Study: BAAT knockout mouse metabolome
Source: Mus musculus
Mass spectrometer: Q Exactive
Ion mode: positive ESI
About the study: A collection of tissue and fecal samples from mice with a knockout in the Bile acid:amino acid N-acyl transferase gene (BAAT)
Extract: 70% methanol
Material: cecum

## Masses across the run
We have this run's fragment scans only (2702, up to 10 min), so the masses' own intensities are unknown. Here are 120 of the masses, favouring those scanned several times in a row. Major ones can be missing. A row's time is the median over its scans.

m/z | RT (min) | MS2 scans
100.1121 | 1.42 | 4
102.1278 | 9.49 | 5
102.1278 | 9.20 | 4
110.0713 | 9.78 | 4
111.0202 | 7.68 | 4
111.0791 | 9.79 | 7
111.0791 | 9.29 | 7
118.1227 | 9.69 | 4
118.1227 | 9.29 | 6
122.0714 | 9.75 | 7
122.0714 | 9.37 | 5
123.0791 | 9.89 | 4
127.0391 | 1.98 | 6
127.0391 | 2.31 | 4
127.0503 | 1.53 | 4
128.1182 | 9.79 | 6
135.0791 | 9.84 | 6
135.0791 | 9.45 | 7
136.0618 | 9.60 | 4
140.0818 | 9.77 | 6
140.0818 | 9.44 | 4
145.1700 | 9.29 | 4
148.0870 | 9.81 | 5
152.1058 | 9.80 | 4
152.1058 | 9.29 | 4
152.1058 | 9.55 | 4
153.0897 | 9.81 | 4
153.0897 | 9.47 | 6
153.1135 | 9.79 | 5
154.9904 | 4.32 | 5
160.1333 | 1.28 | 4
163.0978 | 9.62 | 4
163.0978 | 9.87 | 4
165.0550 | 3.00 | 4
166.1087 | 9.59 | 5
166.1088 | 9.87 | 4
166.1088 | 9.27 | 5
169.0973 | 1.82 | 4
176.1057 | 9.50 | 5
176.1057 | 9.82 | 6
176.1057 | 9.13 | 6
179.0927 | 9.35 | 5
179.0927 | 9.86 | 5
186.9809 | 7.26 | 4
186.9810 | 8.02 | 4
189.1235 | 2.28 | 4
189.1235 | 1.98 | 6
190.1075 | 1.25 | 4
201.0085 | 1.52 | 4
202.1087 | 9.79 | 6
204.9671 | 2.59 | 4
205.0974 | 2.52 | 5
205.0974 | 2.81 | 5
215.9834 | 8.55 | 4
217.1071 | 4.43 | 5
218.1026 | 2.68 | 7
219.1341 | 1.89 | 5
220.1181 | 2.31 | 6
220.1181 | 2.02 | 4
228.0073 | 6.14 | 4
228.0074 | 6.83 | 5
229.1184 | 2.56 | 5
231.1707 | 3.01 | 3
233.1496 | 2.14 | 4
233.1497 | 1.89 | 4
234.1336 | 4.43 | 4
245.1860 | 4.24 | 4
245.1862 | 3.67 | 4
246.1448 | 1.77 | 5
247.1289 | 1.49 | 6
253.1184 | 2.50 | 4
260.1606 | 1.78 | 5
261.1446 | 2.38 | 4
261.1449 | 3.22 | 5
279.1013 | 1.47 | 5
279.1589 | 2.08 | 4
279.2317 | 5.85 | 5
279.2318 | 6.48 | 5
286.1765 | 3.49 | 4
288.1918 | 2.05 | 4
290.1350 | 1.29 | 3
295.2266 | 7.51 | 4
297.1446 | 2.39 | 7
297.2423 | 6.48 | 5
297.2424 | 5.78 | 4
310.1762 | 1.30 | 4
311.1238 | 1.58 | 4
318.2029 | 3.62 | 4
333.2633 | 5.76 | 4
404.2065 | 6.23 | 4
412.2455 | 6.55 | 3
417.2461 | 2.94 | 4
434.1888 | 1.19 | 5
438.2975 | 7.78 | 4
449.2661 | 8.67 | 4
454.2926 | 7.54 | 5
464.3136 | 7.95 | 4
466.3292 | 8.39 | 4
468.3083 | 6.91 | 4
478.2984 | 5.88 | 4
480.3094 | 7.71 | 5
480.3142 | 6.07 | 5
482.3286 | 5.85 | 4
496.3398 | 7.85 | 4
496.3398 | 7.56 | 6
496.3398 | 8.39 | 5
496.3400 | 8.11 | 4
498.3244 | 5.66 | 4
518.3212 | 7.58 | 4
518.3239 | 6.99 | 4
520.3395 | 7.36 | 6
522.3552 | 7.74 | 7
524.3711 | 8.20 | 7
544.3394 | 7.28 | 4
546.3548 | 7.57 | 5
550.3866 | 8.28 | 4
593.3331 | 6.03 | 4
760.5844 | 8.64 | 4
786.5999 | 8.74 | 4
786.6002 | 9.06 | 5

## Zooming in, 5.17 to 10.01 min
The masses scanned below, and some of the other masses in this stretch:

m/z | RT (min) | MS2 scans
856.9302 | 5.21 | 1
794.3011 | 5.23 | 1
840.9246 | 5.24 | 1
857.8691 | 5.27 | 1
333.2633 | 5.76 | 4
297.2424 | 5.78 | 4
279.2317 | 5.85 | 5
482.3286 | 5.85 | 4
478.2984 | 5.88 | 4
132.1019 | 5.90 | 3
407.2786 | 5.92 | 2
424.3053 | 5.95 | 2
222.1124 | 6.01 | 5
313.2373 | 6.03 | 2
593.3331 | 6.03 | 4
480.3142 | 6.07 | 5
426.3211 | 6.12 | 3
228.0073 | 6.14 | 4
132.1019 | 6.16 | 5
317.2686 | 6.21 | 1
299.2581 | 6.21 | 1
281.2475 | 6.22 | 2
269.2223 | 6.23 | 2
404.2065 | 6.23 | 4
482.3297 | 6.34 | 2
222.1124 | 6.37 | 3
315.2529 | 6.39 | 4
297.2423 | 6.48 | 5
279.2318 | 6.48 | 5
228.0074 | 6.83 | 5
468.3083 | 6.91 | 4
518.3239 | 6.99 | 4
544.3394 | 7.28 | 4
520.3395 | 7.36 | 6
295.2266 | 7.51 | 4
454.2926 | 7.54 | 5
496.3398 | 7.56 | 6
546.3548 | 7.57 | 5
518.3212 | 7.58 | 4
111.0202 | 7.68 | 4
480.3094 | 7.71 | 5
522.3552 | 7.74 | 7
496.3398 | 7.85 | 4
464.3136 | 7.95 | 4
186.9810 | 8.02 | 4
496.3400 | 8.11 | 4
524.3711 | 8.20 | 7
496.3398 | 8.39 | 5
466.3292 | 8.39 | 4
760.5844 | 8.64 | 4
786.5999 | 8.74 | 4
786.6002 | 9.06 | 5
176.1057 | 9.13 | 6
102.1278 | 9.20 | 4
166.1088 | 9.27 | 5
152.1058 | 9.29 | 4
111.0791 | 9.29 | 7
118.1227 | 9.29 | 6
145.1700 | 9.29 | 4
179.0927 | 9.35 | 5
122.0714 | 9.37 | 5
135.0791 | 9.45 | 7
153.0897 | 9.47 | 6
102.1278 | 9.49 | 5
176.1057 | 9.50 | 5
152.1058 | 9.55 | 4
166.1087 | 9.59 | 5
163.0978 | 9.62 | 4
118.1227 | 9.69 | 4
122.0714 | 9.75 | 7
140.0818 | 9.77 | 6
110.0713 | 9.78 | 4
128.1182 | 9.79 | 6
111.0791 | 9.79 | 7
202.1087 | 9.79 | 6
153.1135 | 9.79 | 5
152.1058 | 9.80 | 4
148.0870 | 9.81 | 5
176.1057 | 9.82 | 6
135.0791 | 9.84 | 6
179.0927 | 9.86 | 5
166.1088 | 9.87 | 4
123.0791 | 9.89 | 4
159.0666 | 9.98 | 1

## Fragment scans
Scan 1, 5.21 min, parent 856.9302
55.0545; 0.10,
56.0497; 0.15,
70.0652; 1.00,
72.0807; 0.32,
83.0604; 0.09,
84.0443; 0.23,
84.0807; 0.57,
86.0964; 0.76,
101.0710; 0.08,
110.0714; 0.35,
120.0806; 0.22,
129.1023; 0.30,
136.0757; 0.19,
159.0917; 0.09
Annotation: Low-mass fragments fit 159.0917 C10H11N2+, 136.0757 C8H10NO+, 129.1023 C6H13N2O+, 120.0806 C8H10N+, 110.0714 C5H8N3+, 101.0710 C4H9N2O+, 86.0964 C5H12N+, 84.0807 C5H10N+, 84.0443 C4H6NO+, 83.0604 C4H7N2+, 72.0807 C4H10N+, 70.0652 C4H8N+, 56.0497 C3H6N+, 55.0545 C4H7+.

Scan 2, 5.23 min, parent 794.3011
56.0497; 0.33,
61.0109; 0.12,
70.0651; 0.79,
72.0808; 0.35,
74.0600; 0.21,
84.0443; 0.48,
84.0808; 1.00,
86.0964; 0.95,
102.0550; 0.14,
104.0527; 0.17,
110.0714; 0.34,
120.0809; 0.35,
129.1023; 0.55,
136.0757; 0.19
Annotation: Low-mass fragments fit 136.0757 C8H10NO+, 129.1023 C6H13N2O+, 120.0809 C8H10N+, 110.0714 C5H8N3+, 102.0550 C4H8NO2+, 86.0964 C5H12N+, 84.0808 C5H10N+, 84.0443 C4H6NO+, 74.0600 C3H8NO+, 72.0808 C4H10N+, 70.0651 C4H8N+, 56.0497 C3H6N+.

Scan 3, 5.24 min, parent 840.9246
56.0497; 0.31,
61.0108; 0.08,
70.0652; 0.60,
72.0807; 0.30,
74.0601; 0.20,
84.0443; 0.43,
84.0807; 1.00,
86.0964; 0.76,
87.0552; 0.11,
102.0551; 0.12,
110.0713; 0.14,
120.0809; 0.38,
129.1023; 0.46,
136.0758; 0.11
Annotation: Low-mass fragments fit 136.0758 C8H10NO+, 129.1023 C6H13N2O+, 120.0809 C8H10N+, 110.0713 C5H8N3+, 102.0551 C4H8NO2+, 87.0552 C3H7N2O+, 86.0964 C5H12N+, 84.0807 C5H10N+, 84.0443 C4H6NO+, 74.0601 C3H8NO+, 72.0807 C4H10N+, 70.0652 C4H8N+, 56.0497 C3H6N+.

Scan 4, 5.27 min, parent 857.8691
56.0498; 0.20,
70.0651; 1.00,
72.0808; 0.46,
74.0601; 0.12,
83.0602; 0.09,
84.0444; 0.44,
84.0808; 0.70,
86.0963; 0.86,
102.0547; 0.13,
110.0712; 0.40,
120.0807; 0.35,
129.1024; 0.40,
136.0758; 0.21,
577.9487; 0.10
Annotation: Low-mass fragments fit 136.0758 C8H10NO+, 129.1024 C6H13N2O+, 120.0807 C8H10N+, 110.0712 C5H8N3+, 102.0547 C4H8NO2+, 86.0963 C5H12N+, 84.0808 C5H10N+, 84.0444 C4H6NO+, 83.0602 C4H7N2+, 74.0601 C3H8NO+, 72.0808 C4H10N+, 70.0651 C4H8N+, 56.0498 C3H6N+.

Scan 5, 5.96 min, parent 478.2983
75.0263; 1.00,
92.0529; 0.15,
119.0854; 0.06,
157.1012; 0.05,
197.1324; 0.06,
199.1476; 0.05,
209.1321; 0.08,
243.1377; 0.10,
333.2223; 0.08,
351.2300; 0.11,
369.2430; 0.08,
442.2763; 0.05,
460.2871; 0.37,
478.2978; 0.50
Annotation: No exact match. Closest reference: a known compound, CSCCNC1CCC2(C)C(C1)CC(O)C1C2CC(O)C2(C)C(C(C)CCC(=O)O)CCC12 ([M+H]+ 482.3299), shifted by -4.0313 (-H4). Likely C27H43NO4S, observed as [M+H]+. Reads as four fewer hydrogens (two more double bonds or rings). The formula is firmer than the structure.
Peak assignments: m/z 75.0263 C3H7S+; m/z 92.0529 C3H10NS+; m/z 119.0854 C9H11+; m/z 157.1012 C12H13+; m/z 197.1324 C15H17+; m/z 199.1476 C15H19+; m/z 209.1321 C16H17+; m/z 333.2223 C24H29O+; m/z 442.2763 C27H40NO2S+ loss of 2 H2O; m/z 460.2871 C27H42NO3S+ loss of H2O; m/z 478.2978 C27H44NO4S+ (precursor)

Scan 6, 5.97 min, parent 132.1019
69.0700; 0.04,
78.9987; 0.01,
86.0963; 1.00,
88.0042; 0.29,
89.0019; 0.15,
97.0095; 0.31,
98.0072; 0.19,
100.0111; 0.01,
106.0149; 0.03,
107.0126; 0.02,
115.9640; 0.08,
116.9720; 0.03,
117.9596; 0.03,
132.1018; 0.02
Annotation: Likely formula C6H13NO2 ([M+H]+, ion C6H14NO2+). Estimated probability 1.00. Likely class: Carboxylic acids and derivatives.
Peak assignments: m/z 86.0963 C5H12N+ loss of CH2O2; m/z 132.1018 C6H14NO2+ (precursor)
Possible structures for C6H13NO2 [M+H]+ (probability): Leucine, CC(C)CC(N)C(=O)O 13%; Isoleucine, CCC(C)C(N)C(=O)O 6%; Norleucine, CCCCC(N)C(=O)O 4%; none of these 77%

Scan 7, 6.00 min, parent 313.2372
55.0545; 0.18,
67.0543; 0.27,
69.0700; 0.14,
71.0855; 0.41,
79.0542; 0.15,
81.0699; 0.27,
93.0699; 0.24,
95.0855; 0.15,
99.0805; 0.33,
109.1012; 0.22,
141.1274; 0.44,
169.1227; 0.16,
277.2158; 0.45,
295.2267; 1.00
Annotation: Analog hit: 8-hydroxy-8-(3-octyloxiran-2-yl)octanoic acid | CCCCCCCCC1OC1C(O)CCCCCCC(=O)O | [M+H-H2O]+ | delta +15.9949 | +O. Ion formula C18H33O4+. The scaffold is a hypothesis.
Peak assignments: m/z 55.0545 C4H7+; m/z 67.0543 C5H7+; m/z 69.0700 C5H9+; m/z 71.0855 C5H11+; m/z 79.0542 C6H7+; m/z 81.0699 C6H9+; m/z 93.0699 C7H9+; m/z 95.0855 C7H11+; m/z 99.0805 C6H11O+; m/z 109.1012 C8H13+; m/z 141.1274 C9H17O+; m/z 277.2158 C18H29O2+ loss of 2 H2O; m/z 295.2267 C18H31O3+ loss of H2O

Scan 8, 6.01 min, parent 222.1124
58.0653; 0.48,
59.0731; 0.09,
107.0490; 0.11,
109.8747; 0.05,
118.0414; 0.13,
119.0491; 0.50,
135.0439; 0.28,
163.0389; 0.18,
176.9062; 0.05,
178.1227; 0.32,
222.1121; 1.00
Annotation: Composition C12H16NO3+; not identified further. Estimated probability 1.00.
Peak assignments: m/z 58.0653 C3H8N+; m/z 107.0490 C7H7O+; m/z 118.0414 C8H6O+•; m/z 119.0491 C8H7O+; m/z 135.0439 C8H7O2+ loss of C4H9NO; m/z 163.0389 C9H7O3+ loss of C3H9N; m/z 178.1227 C11H16NO+ loss of CO2; m/z 222.1121 C12H16NO3+ (precursor)

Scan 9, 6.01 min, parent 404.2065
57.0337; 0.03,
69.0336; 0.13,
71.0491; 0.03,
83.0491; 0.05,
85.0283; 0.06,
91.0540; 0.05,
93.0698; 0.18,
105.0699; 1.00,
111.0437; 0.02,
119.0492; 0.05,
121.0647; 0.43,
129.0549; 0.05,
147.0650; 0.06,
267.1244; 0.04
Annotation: Likely formula C22H26O6 ([M+NH4]+, ion C22H30NO6+). Estimated probability 0.97.
Peak assignments: m/z 69.0336 C4H5O+; m/z 83.0491 C5H7O+; m/z 85.0283 C4H5O2+; m/z 91.0540 C7H7+; m/z 93.0698 C7H9+; m/z 105.0699 C8H9+; m/z 119.0492 C8H7O+; m/z 121.0647 C8H9O+; m/z 129.0549 C6H9O3+; m/z 147.0650 C6H11O4+
Possible structures for C22H26O6 [M+NH4]+ (probability): Cc1ccc(C2OC3COC(c4ccc(C)cc4)OC3C(C(O)CO)O2)cc1 47%; Cc1ccc(C2OCC(C(O)C(O)C3COC(c4ccc(C)cc4)O3)O2)cc1 9%; Cc1ccccc1C1OC2COC(c3ccccc3C)OC2C(C(O)CO)O1 4%; Cc1ccc(C2OCC(C3OC(c4ccc(C)cc4)OC3C(O)CO)O2)cc1 3%; none of these 37%

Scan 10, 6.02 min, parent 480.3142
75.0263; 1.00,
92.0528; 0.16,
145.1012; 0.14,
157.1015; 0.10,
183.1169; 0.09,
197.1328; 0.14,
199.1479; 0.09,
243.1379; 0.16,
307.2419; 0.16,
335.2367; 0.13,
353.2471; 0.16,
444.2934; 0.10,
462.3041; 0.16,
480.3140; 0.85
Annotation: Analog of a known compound (CSCCNC1CCC2(C)C(C1)CC(O)C1C2CC(O)C2(C)C(C(C)CCC(=O)O)CCC12); mass difference -2.0157, -H2. Formula C27H45NO4S, [M+H]+. Likely change: two fewer hydrogens (one more ring or double bond). Treat the relationship as a lead only.
Peak assignments: m/z 75.0263 C3H7S+; m/z 92.0528 C3H10NS+; m/z 145.1012 C11H13+; m/z 157.1015 C12H13+; m/z 183.1169 C14H15+; m/z 197.1328 C15H17+; m/z 199.1479 C15H19+; m/z 243.1379 C16H19O2+; m/z 335.2367 C24H31O+; m/z 353.2471 C24H33O2+; m/z 444.2934 C27H42NO2S+ loss of 2 H2O; m/z 462.3041 C27H44NO3S+ loss of H2O; m/z 480.3140 C27H46NO4S+ (precursor)

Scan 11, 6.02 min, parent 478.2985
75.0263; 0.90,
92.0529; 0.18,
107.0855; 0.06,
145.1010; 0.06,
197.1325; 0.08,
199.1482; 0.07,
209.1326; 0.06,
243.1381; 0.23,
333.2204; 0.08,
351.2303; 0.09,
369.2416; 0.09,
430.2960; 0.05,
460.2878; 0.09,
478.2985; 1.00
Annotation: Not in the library, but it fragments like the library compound (CSCCNC1CCC2(C)C(C1)CC(O)C1C2CC(O)C2(C)C(C(C)CCC(=O)O)CCC12) offset by -4.0313 = -H4. So [M+H]+ of C27H43NO4S. The formula is firmer than the structure.
Peak assignments: m/z 75.0263 C3H7S+; m/z 92.0529 C3H10NS+; m/z 107.0855 C8H11+; m/z 145.1010 C11H13+; m/z 197.1325 C15H17+; m/z 199.1482 C15H19+; m/z 209.1326 C16H17+; m/z 333.2204 C24H29O+; m/z 460.2878 C27H42NO3S+ loss of H2O; m/z 478.2985 C27H44NO4S+ (precursor)

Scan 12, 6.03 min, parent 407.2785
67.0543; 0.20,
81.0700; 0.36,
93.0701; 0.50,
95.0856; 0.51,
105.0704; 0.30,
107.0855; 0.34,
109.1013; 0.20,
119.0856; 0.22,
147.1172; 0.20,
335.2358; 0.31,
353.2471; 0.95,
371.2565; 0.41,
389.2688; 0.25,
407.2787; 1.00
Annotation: Likely formula C24H38O5 ([M+H]+, ion C24H39O5+). Estimated probability 0.96. Likely class: Steroids and steroid derivatives.
Peak assignments: m/z 67.0543 C5H7+; m/z 81.0700 C6H9+; m/z 93.0701 C7H9+; m/z 95.0856 C7H11+; m/z 105.0704 C8H9+; m/z 107.0855 C8H11+; m/z 109.1013 C8H13+; m/z 119.0856 C9H11+; m/z 147.1172 C11H15+; m/z 335.2358 C24H31O+; m/z 353.2471 C24H33O2+ loss of 3 H2O; m/z 389.2688 C24H37O4+ loss of H2O; m/z 407.2787 C24H39O5+ (precursor)
Possible structures for C24H38O5 [M+H]+ (probability): CC(CCC(=O)O)C1CCC2C3C(=O)C(O)C4CC(O)CCC4(C)C3CCC12C 14%; 3alpha,12beta-Dihydroxy-11-oxo-5beta-cholan-24-oic Acid, CC(CCC(=O)O)C1CCC2C3CCC4CC(O)CCC4(C)C3C(=O)C(O)C12C 6%; 7-Ketodeoxycholic acid, CC(CCC(=O)O)C1CCC2C3C(=O)CC4CC(O)CCC4(C)C3CC(O)C12C 4%; CC(CCC(=O)O)C1CCC2C3CCC4CC(O)CCC4(C)C3CC(=O)OC12C 4%; none of these 72%

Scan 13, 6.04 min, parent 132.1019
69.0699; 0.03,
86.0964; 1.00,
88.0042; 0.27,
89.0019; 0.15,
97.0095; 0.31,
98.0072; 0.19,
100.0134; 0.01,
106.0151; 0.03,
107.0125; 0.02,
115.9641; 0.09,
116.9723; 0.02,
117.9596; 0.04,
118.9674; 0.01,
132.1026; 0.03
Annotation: Likely formula C6H13NO2 ([M+H]+, ion C6H14NO2+). Estimated probability 1.00. Likely class: Carboxylic acids and derivatives.
Peak assignments: m/z 86.0964 C5H12N+ loss of CH2O2; m/z 132.1026 C6H14NO2+ (precursor)
Possible structures for C6H13NO2 [M+H]+ (probability): Leucine, CC(C)CC(N)C(=O)O 13%; Isoleucine, CCC(C)C(N)C(=O)O 6%; Norleucine, CCCCC(N)C(=O)O 4%; none of these 77%

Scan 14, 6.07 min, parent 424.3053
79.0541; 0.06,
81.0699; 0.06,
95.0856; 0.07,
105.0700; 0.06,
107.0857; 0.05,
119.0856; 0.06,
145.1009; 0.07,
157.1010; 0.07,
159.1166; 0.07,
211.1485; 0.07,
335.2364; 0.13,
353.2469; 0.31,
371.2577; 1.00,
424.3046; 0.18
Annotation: Comes out with scan 12, and together they fit one molecule, C24H38O5, as [M+H]+ there and [M+NH4]+ here. Putatively 3-Dehydrocholic acid (C24H38O5, [M+NH4]+): CC(CCC(=O)O)C1CCC2C3C(O)CC4CC(=O)CCC4(C)C3CC(O)C12C Isomers are not excluded. Belongs to Lipids and lipid-like molecules / Steroids and steroid derivatives.
Peak assignments: m/z 79.0541 C6H7+; m/z 81.0699 C6H9+; m/z 95.0856 C7H11+; m/z 105.0700 C8H9+; m/z 107.0857 C8H11+; m/z 119.0856 C9H11+; m/z 145.1009 C11H13+; m/z 157.1010 C12H13+; m/z 159.1166 C12H15+; m/z 211.1485 C16H19+; m/z 335.2364 C24H31O+; m/z 353.2469 C24H33O2+; m/z 371.2577 C24H35O3+ loss of 2 H2O + NH3; m/z 424.3046 C24H42NO5+ (precursor)

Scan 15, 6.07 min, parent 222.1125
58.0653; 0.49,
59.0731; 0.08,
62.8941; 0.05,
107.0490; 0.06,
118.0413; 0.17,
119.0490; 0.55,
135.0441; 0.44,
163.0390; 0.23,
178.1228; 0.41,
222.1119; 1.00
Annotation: Composition C12H16NO3+; not identified further. Estimated probability 1.00.
Peak assignments: m/z 58.0653 C3H8N+; m/z 107.0490 C7H7O+; m/z 118.0413 C8H6O+•; m/z 119.0490 C8H7O+; m/z 135.0441 C8H7O2+ loss of C4H9NO; m/z 163.0390 C9H7O3+ loss of C3H9N; m/z 178.1228 C11H16NO+ loss of CO2; m/z 222.1119 C12H16NO3+ (precursor)

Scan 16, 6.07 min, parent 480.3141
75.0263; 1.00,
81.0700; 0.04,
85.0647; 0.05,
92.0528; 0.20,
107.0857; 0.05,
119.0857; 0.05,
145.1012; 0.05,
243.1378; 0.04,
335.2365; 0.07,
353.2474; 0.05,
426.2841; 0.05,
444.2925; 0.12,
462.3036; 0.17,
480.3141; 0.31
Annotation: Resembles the [M+H]+ spectrum of a known compound (CSCCNC1CCC2(C)C(C1)CC(O)C1C2CC(O)C2(C)C(C(C)CCC(=O)O)CCC12, m/z 482.3299); the precursor differs by -H2. Likely C27H45NO4S, observed as [M+H]+. Suggests two fewer hydrogens (one more ring or double bond). Treat the relationship as a lead only.
Peak assignments: m/z 75.0263 C3H7S+; m/z 81.0700 C6H9+; m/z 92.0528 C3H10NS+; m/z 107.0857 C8H11+; m/z 119.0857 C9H11+; m/z 145.1012 C11H13+; m/z 243.1378 C16H19O2+; m/z 335.2365 C24H31O+; m/z 353.2474 C24H33O2+; m/z 444.2925 C27H42NO2S+ loss of 2 H2O; m/z 462.3036 C27H44NO3S+ loss of H2O; m/z 480.3141 C27H46NO4S+ (precursor)

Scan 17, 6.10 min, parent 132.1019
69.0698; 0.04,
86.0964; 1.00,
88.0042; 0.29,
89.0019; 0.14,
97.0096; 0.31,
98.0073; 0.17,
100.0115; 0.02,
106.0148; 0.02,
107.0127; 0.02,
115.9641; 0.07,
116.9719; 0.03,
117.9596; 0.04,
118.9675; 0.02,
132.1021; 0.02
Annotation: Likely formula C6H13NO2 ([M+H]+, ion C6H14NO2+). Estimated probability 1.00. Likely class: Carboxylic acids and derivatives.
Peak assignments: m/z 86.0964 C5H12N+ loss of CH2O2; m/z 132.1021 C6H14NO2+ (precursor)
Possible structures for C6H13NO2 [M+H]+ (probability): Leucine, CC(C)CC(N)C(=O)O 13%; Isoleucine, CCC(C)C(N)C(=O)O 6%; Norleucine, CCCCC(N)C(=O)O 4%; none of these 77%

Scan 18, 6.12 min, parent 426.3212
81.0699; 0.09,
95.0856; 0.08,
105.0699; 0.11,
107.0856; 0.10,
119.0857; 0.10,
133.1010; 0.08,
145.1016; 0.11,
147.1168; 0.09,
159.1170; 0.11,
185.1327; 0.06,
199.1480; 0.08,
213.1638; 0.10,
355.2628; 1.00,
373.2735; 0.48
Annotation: Level 2: cholic acid | C24H40O5 | [M+NH4]+ | CC(CCC(=O)O)C1CCC2C3C(O)CC4CC(O)CCC4(C)C3CC(O)C12C.
Peak assignments: m/z 81.0699 C6H9+; m/z 95.0856 C7H11+; m/z 105.0699 C8H9+; m/z 107.0856 C8H11+; m/z 119.0857 C9H11+; m/z 133.1010 C10H13+; m/z 145.1016 C11H13+; m/z 147.1168 C11H15+; m/z 159.1170 C12H15+; m/z 185.1327 C14H17+; m/z 199.1480 C15H19+; m/z 213.1638 C16H21+; m/z 355.2628 C24H35O2+; m/z 373.2735 C24H37O3+ loss of 2 H2O + NH3

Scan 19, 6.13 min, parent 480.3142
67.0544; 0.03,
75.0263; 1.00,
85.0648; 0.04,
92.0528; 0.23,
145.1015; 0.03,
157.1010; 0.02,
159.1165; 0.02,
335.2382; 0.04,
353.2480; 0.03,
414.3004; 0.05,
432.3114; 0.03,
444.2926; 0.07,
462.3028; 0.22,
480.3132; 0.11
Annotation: Composition C27H46NO4S+; not identified further. Estimated probability 1.00. Likely class: Steroids and steroid derivatives.
Peak assignments: m/z 75.0263 C3H7S+; m/z 92.0528 C3H10NS+; m/z 414.3004 C26H40NO3+; m/z 444.2926 C27H42NO2S+ loss of 2 H2O; m/z 462.3028 C27H44NO3S+ loss of H2O; m/z 480.3132 C27H46NO4S+ (precursor)

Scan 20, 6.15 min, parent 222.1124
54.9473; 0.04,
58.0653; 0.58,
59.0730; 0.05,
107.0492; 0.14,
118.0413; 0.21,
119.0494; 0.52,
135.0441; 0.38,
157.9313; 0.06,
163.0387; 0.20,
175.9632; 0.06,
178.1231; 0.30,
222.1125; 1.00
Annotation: Composition C12H16NO3+; not identified further. Estimated probability 1.00.
Peak assignments: m/z 58.0653 C3H8N+; m/z 107.0492 C7H7O+; m/z 118.0413 C8H6O+•; m/z 119.0494 C8H7O+; m/z 135.0441 C8H7O2+ loss of C4H9NO; m/z 163.0387 C9H7O3+ loss of C3H9N; m/z 178.1231 C11H16NO+ loss of CO2; m/z 222.1125 C12H16NO3+ (precursor)

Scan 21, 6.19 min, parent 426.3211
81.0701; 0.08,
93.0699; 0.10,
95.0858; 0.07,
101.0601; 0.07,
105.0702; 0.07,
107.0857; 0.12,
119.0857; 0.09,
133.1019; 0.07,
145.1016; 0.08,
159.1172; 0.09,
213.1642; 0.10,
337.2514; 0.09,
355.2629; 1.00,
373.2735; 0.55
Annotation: Putatively cholic acid (C24H40O5, [M+NH4]+): O=C(O)CCC(C)C1CCC2C3C(O)CC4CC(O)CCC4(C)C3CC(O)C12C No standard was run, so an isomer is possible. Compound class: Steroids and steroid derivatives.
Peak assignments: m/z 81.0701 C6H9+; m/z 93.0699 C7H9+; m/z 95.0858 C7H11+; m/z 101.0601 C5H9O2+ (*C(C)CCC(=O)O); m/z 105.0702 C8H9+; m/z 107.0857 C8H11+; m/z 119.0857 C9H11+; m/z 133.1019 C10H13+; m/z 145.1016 C11H13+; m/z 159.1172 C12H15+; m/z 213.1642 C16H21+; m/z 337.2514 C24H33O+; m/z 355.2629 C24H35O2+; m/z 373.2735 C24H37O3+ loss of 2 H2O + NH3

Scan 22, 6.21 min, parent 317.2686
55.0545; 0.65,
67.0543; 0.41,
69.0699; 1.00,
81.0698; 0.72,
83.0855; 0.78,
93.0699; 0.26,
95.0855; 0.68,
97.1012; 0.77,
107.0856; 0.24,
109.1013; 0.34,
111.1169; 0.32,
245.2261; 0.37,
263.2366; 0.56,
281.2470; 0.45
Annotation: C18H36O4, [M+H]+: 9,10-Dihydroxystearic acid or an isomer (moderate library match). CCCCCCCCC(O)C(O)CCCCCCCC(=O)O In shorthand, FA 18:0;O2. Branching and double-bond position are not determined by this spectrum. Compound class: Lipids and lipid-like molecules > Fatty Acyls.
Peak assignments: m/z 55.0545 C4H7+; m/z 67.0543 C5H7+; m/z 69.0699 C5H9+; m/z 81.0698 C6H9+; m/z 83.0855 C6H11+; m/z 95.0855 C7H11+; m/z 97.1012 C7H13+; m/z 109.1013 C8H13+; m/z 263.2366 C18H31O+ loss of 3 H2O

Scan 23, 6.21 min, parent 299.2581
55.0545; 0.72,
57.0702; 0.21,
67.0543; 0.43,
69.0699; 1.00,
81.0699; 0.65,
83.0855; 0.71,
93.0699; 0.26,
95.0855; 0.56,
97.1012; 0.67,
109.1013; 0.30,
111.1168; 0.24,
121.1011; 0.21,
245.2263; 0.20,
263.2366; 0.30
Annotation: Elutes with scan 22, and together they fit one molecule, C18H36O4, as [M+H]+ there and [M+H-H2O]+ here. So this ion is probably C18H35O3+.
Peak assignments: m/z 55.0545 C4H7+; m/z 57.0702 C4H9+; m/z 67.0543 C5H7+; m/z 69.0699 C5H9+; m/z 81.0699 C6H9+; m/z 83.0855 C6H11+; m/z 93.0699 C7H9+; m/z 95.0855 C7H11+; m/z 97.1012 C7H13+; m/z 109.1013 C8H13+; m/z 111.1168 C8H15+; m/z 121.1011 C9H13+; m/z 245.2263 C18H29+ loss of 3 H2O; m/z 263.2366 C18H31O+ loss of 2 H2O

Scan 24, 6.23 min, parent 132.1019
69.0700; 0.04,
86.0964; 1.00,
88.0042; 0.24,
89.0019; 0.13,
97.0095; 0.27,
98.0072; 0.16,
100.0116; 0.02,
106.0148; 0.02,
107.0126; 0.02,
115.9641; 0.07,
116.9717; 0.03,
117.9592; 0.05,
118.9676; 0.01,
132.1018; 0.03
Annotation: Likely formula C6H13NO2 ([M+H]+, ion C6H14NO2+). Estimated probability 1.00.
Peak assignments: m/z 86.0964 C5H12N+ loss of CH2O2; m/z 132.1018 C6H14NO2+ (precursor)
Possible structures for C6H13NO2 [M+H]+ (probability): Leucine, CC(C)CC(N)C(=O)O 13%; Isoleucine, CCC(C)C(N)C(=O)O 6%; Norleucine, CCCCC(N)C(=O)O 4%; none of these 77%

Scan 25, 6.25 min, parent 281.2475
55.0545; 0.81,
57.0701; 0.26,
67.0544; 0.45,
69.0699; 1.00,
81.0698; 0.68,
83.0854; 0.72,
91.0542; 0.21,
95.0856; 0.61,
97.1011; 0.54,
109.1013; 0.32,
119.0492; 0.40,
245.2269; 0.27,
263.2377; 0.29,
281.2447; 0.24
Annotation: Elutes with scan 22, and the two masses fit one molecule, C18H36O4, as [M+H]+ there and [M+H-2H2O]+ here. The ion is then C18H33O2+.
Peak assignments: m/z 55.0545 C4H7+; m/z 57.0701 C4H9+; m/z 67.0544 C5H7+; m/z 69.0699 C5H9+; m/z 81.0698 C6H9+; m/z 83.0854 C6H11+; m/z 91.0542 C7H7+; m/z 95.0856 C7H11+; m/z 97.1011 C7H13+; m/z 109.1013 C8H13+; m/z 245.2269 C18H29+ loss of 2 H2O; m/z 263.2377 C18H31O+ loss of H2O; m/z 281.2447 C18H33O2+ (precursor)

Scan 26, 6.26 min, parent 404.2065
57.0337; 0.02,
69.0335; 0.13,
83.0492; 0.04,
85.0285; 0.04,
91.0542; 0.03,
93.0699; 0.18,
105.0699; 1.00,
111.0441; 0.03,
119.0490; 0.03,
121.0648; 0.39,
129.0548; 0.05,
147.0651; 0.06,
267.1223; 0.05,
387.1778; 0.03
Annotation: Likely formula C22H26O6 ([M+NH4]+, ion C22H30NO6+). Estimated probability 0.97.
Peak assignments: m/z 69.0335 C4H5O+; m/z 83.0492 C5H7O+; m/z 93.0699 C7H9+; m/z 105.0699 C8H9+; m/z 121.0648 C8H9O+; m/z 129.0548 C6H9O3+; m/z 147.0651 C6H11O4+; m/z 267.1223 C14H19O5+
Possible structures for C22H26O6 [M+NH4]+ (probability): Cc1ccc(C2OC3COC(c4ccc(C)cc4)OC3C(C(O)CO)O2)cc1 47%; Cc1ccc(C2OCC(C(O)C(O)C3COC(c4ccc(C)cc4)O3)O2)cc1 9%; Cc1ccccc1C1OC2COC(c3ccccc3C)OC2C(C(O)CO)O1 4%; Cc1ccc(C2OCC(C3OC(c4ccc(C)cc4)OC3C(O)CO)O2)cc1 3%; none of these 37%

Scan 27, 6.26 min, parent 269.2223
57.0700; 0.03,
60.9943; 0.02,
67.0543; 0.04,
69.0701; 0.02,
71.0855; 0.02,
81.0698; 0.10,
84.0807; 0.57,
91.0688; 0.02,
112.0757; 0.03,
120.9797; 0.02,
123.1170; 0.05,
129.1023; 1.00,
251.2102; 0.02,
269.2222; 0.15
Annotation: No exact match. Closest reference: Lys-C9:0, CCCCCCCCC(=O)NC(CCCCN)C(=O)O ([M+H]+ 287.2329), shifted by -18.0106 (-H2O). Ion formula C15H29N2O2+. Suggests water lost: an anhydro form, or an in-source dehydration ion of the same compound. Treat the relationship as a lead only.
Peak assignments: m/z 57.0700 C4H9+; m/z 67.0543 C5H7+; m/z 69.0701 C5H9+; m/z 71.0855 C5H11+; m/z 81.0698 C6H9+; m/z 84.0807 C5H10N+; m/z 112.0757 C6H10NO+; m/z 123.1170 C9H15+; m/z 129.1023 C6H13N2O+; m/z 269.2222 C15H29N2O2+ (precursor)

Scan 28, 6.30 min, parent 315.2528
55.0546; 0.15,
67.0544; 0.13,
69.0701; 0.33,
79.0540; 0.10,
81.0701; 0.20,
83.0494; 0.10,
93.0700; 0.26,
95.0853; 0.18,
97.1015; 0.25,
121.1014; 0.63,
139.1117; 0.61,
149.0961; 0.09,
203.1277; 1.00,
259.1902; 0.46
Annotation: Putatively Dibutyl sebacate (C18H34O4, [M+H]+): CCCCOC(=O)CCCCCCCCC(=O)OCCCC.
Peak assignments: m/z 55.0546 C4H7+; m/z 67.0544 C5H7+; m/z 69.0701 C5H9+; m/z 79.0540 C6H7+; m/z 81.0701 C6H9+; m/z 83.0494 C5H7O+; m/z 93.0700 C7H9+; m/z 95.0853 C7H11+; m/z 97.1015 C7H13+; m/z 121.1014 C9H13+; m/z 139.1117 C9H15O+; m/z 149.0961 C10H13O+; m/z 203.1277 C10H19O4+; m/z 259.1902 C14H27O4+ (*OC(=O)CCCCCCCCC(=O)OCCCC)

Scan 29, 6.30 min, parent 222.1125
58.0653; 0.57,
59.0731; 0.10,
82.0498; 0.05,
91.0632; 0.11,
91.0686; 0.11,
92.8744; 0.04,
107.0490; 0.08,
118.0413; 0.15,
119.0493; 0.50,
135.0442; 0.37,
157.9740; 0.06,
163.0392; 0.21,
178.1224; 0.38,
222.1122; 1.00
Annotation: Composition C12H16NO3+; not identified further. Estimated probability 1.00.
Peak assignments: m/z 58.0653 C3H8N+; m/z 107.0490 C7H7O+; m/z 118.0413 C8H6O+•; m/z 119.0493 C8H7O+; m/z 135.0442 C8H7O2+ loss of C4H9NO; m/z 163.0392 C9H7O3+ loss of C3H9N; m/z 178.1224 C11H16NO+ loss of CO2; m/z 222.1122 C12H16NO3+ (precursor)

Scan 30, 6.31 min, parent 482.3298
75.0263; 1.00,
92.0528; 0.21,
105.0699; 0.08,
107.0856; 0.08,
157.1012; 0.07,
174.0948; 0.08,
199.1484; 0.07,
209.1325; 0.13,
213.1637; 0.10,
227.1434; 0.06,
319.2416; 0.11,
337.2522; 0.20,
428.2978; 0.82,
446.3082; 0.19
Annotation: Composition C27H48NO4S+; not identified further. Estimated probability 1.00. Likely class: Steroids and steroid derivatives.
Peak assignments: m/z 75.0263 C3H7S+; m/z 92.0528 C3H10NS+; m/z 105.0699 C8H9+; m/z 107.0856 C8H11+; m/z 157.1012 C12H13+; m/z 174.0948 C8H16NOS+; m/z 199.1484 C15H19+; m/z 209.1325 C16H17+; m/z 213.1637 C16H21+; m/z 227.1434 C16H19O+; m/z 319.2416 C24H31+; m/z 337.2522 C24H33O+; m/z 428.2978 C27H42NOS+ loss of 3 H2O; m/z 446.3082 C27H44NO2S+ loss of 2 H2O

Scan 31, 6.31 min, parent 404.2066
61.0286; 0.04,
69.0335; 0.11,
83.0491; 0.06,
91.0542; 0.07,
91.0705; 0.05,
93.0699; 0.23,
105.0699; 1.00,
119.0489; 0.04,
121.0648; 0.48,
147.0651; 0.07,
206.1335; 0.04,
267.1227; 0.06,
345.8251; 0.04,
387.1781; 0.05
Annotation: Likely formula C22H26O6 ([M+NH4]+, ion C22H30NO6+). Estimated probability 0.95.
Peak assignments: m/z 61.0286 C2H5O2+; m/z 69.0335 C4H5O+; m/z 83.0491 C5H7O+; m/z 91.0542 C7H7+; m/z 93.0699 C7H9+; m/z 105.0699 C8H9+; m/z 121.0648 C8H9O+; m/z 147.0651 C6H11O4+; m/z 267.1227 C14H19O5+
Possible structures for C22H26O6 [M+NH4]+ (probability): Cc1ccc(C2OC3COC(c4ccc(C)cc4)OC3C(C(O)CO)O2)cc1 47%; Cc1ccc(C2OCC(C(O)C(O)C3COC(c4ccc(C)cc4)O3)O2)cc1 9%; Cc1ccccc1C1OC2COC(c3ccccc3C)OC2C(C(O)CO)O1 4%; Cc1ccc(C2OCC(C3OC(c4ccc(C)cc4)OC3C(O)CO)O2)cc1 3%; none of these 37%

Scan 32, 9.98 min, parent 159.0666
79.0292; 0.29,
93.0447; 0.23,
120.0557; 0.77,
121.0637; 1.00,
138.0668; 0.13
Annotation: Best ion formula, uncertain: C8H7N4+. Estimated probability 0.58.
Peak assignments: m/z 79.0292 C4H3N2+ loss of C4H4N2; m/z 93.0447 C5H5N2+ loss of C3H2N2; m/z 120.0557 C6H6N3+ loss of C2HN

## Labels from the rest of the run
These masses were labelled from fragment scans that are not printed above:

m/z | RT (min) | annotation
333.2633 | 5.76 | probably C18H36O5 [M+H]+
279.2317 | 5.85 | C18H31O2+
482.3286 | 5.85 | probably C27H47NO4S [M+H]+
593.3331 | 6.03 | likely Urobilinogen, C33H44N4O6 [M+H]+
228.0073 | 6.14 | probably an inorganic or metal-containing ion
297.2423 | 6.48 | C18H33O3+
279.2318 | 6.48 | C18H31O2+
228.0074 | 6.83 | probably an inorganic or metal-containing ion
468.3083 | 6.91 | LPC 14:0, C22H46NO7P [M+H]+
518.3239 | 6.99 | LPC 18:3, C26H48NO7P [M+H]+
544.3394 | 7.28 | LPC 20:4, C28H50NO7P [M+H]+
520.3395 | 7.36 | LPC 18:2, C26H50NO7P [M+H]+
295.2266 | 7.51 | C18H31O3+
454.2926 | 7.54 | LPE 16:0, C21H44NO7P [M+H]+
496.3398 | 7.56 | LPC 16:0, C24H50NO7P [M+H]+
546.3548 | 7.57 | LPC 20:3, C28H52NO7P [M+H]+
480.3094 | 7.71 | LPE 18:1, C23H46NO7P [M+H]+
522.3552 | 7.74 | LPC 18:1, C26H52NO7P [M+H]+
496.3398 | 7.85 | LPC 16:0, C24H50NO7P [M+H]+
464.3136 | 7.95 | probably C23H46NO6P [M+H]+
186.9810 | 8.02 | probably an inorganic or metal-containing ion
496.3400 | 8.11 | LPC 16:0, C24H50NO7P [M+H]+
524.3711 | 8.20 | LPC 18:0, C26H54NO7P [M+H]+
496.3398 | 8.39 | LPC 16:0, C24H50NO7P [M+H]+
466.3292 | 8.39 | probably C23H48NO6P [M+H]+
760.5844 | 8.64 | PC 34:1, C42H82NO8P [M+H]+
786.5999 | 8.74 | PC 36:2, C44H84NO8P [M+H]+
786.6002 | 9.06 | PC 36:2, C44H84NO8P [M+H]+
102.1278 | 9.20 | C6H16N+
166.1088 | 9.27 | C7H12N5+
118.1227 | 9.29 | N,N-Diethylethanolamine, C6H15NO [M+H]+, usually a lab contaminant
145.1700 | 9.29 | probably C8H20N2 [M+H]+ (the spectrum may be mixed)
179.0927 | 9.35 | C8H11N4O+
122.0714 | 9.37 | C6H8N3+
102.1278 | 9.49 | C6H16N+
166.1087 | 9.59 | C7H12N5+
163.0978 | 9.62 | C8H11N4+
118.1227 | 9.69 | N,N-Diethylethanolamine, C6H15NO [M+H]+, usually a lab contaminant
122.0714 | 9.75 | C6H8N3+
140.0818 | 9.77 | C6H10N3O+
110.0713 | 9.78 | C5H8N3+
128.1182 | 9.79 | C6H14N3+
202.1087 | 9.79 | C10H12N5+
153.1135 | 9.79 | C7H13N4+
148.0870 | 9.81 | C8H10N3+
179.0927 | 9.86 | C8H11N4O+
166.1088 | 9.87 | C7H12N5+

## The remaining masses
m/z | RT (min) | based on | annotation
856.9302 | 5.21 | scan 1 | unknown
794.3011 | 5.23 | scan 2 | unknown
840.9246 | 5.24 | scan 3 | unknown
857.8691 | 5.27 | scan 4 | unknown
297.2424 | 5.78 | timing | probably [M+H-2H2O]+ of the molecule that gives 333.2633 (C18H36O5)
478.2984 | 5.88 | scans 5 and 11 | probably C27H43NO4S [M+H]+
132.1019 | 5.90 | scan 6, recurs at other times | probably C6H13NO2 [M+H]+ (perhaps background, or a peak's tail)
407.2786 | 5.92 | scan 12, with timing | probably [M+H]+ of the molecule that gives 424.3053 (putatively 3-Dehydrocholic acid)
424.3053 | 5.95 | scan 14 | putatively 3-Dehydrocholic acid, C24H38O5 [M+NH4]+
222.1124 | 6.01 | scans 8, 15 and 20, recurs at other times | C12H16NO3+ (perhaps background, or a peak's tail)
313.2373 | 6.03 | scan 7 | C18H33O4+
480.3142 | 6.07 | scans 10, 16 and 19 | probably C27H45NO4S [M+H]+
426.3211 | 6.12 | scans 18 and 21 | putatively cholic acid, C24H40O5 [M+NH4]+
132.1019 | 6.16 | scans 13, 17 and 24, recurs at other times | probably C6H13NO2 [M+H]+ (perhaps background, or a peak's tail)
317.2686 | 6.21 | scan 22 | tentatively 9,10-Dihydroxystearic acid or an isomer, C18H36O4 [M+H]+
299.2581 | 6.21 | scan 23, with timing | probably [M+H-H2O]+ of the molecule that gives 317.2686 (tentatively 9,10-Dihydroxystearic acid or an isomer)
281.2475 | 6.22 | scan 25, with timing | probably [M+H-2H2O]+ of the molecule that gives 317.2686 (tentatively 9,10-Dihydroxystearic acid or an isomer)
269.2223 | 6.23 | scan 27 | C15H29N2O2+
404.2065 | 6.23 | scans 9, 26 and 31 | probably C22H26O6 [M+NH4]+
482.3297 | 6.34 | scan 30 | C27H48NO4S+
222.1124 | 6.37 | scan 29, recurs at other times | C12H16NO3+ (perhaps background, or a peak's tail)
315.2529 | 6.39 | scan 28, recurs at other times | putatively Dibutyl sebacate, C18H34O4 [M+H]+, usually a lab contaminant (perhaps background, or a peak's tail)
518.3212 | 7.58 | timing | probably [M+Na]+ of the molecule that gives 496.3398 (LPC 16:0)
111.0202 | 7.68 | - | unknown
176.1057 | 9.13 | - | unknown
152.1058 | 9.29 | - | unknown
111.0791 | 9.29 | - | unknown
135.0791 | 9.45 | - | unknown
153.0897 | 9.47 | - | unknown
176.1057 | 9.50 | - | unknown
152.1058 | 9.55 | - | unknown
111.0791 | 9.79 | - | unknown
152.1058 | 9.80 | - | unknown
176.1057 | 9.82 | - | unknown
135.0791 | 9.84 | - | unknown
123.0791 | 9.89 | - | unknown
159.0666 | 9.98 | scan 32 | tentatively C8H7N4+

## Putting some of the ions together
- At 5.76 min, 2 masses probably come from one molecule, C18H36O5: 333.2633 [M+H]+ and 297.2424 [M+H-2H2O]+.
- At 5.95 min, 2 masses probably come from one molecule, putatively 3-Dehydrocholic acid (C24H38O5): 424.3053 [M+NH4]+ and 407.2786 [M+H]+.
- At 6.21 min, 3 masses probably come from one molecule, tentatively 9,10-Dihydroxystearic acid or an isomer (C18H36O4): 317.2686 [M+H]+, 299.2581 [M+H-H2O]+ and 281.2475 [M+H-2H2O]+.
- At 7.56 min, 2 masses probably come from one molecule, LPC 16:0 (C24H50NO7P): 496.3398 [M+H]+ and 518.3212 [M+Na]+.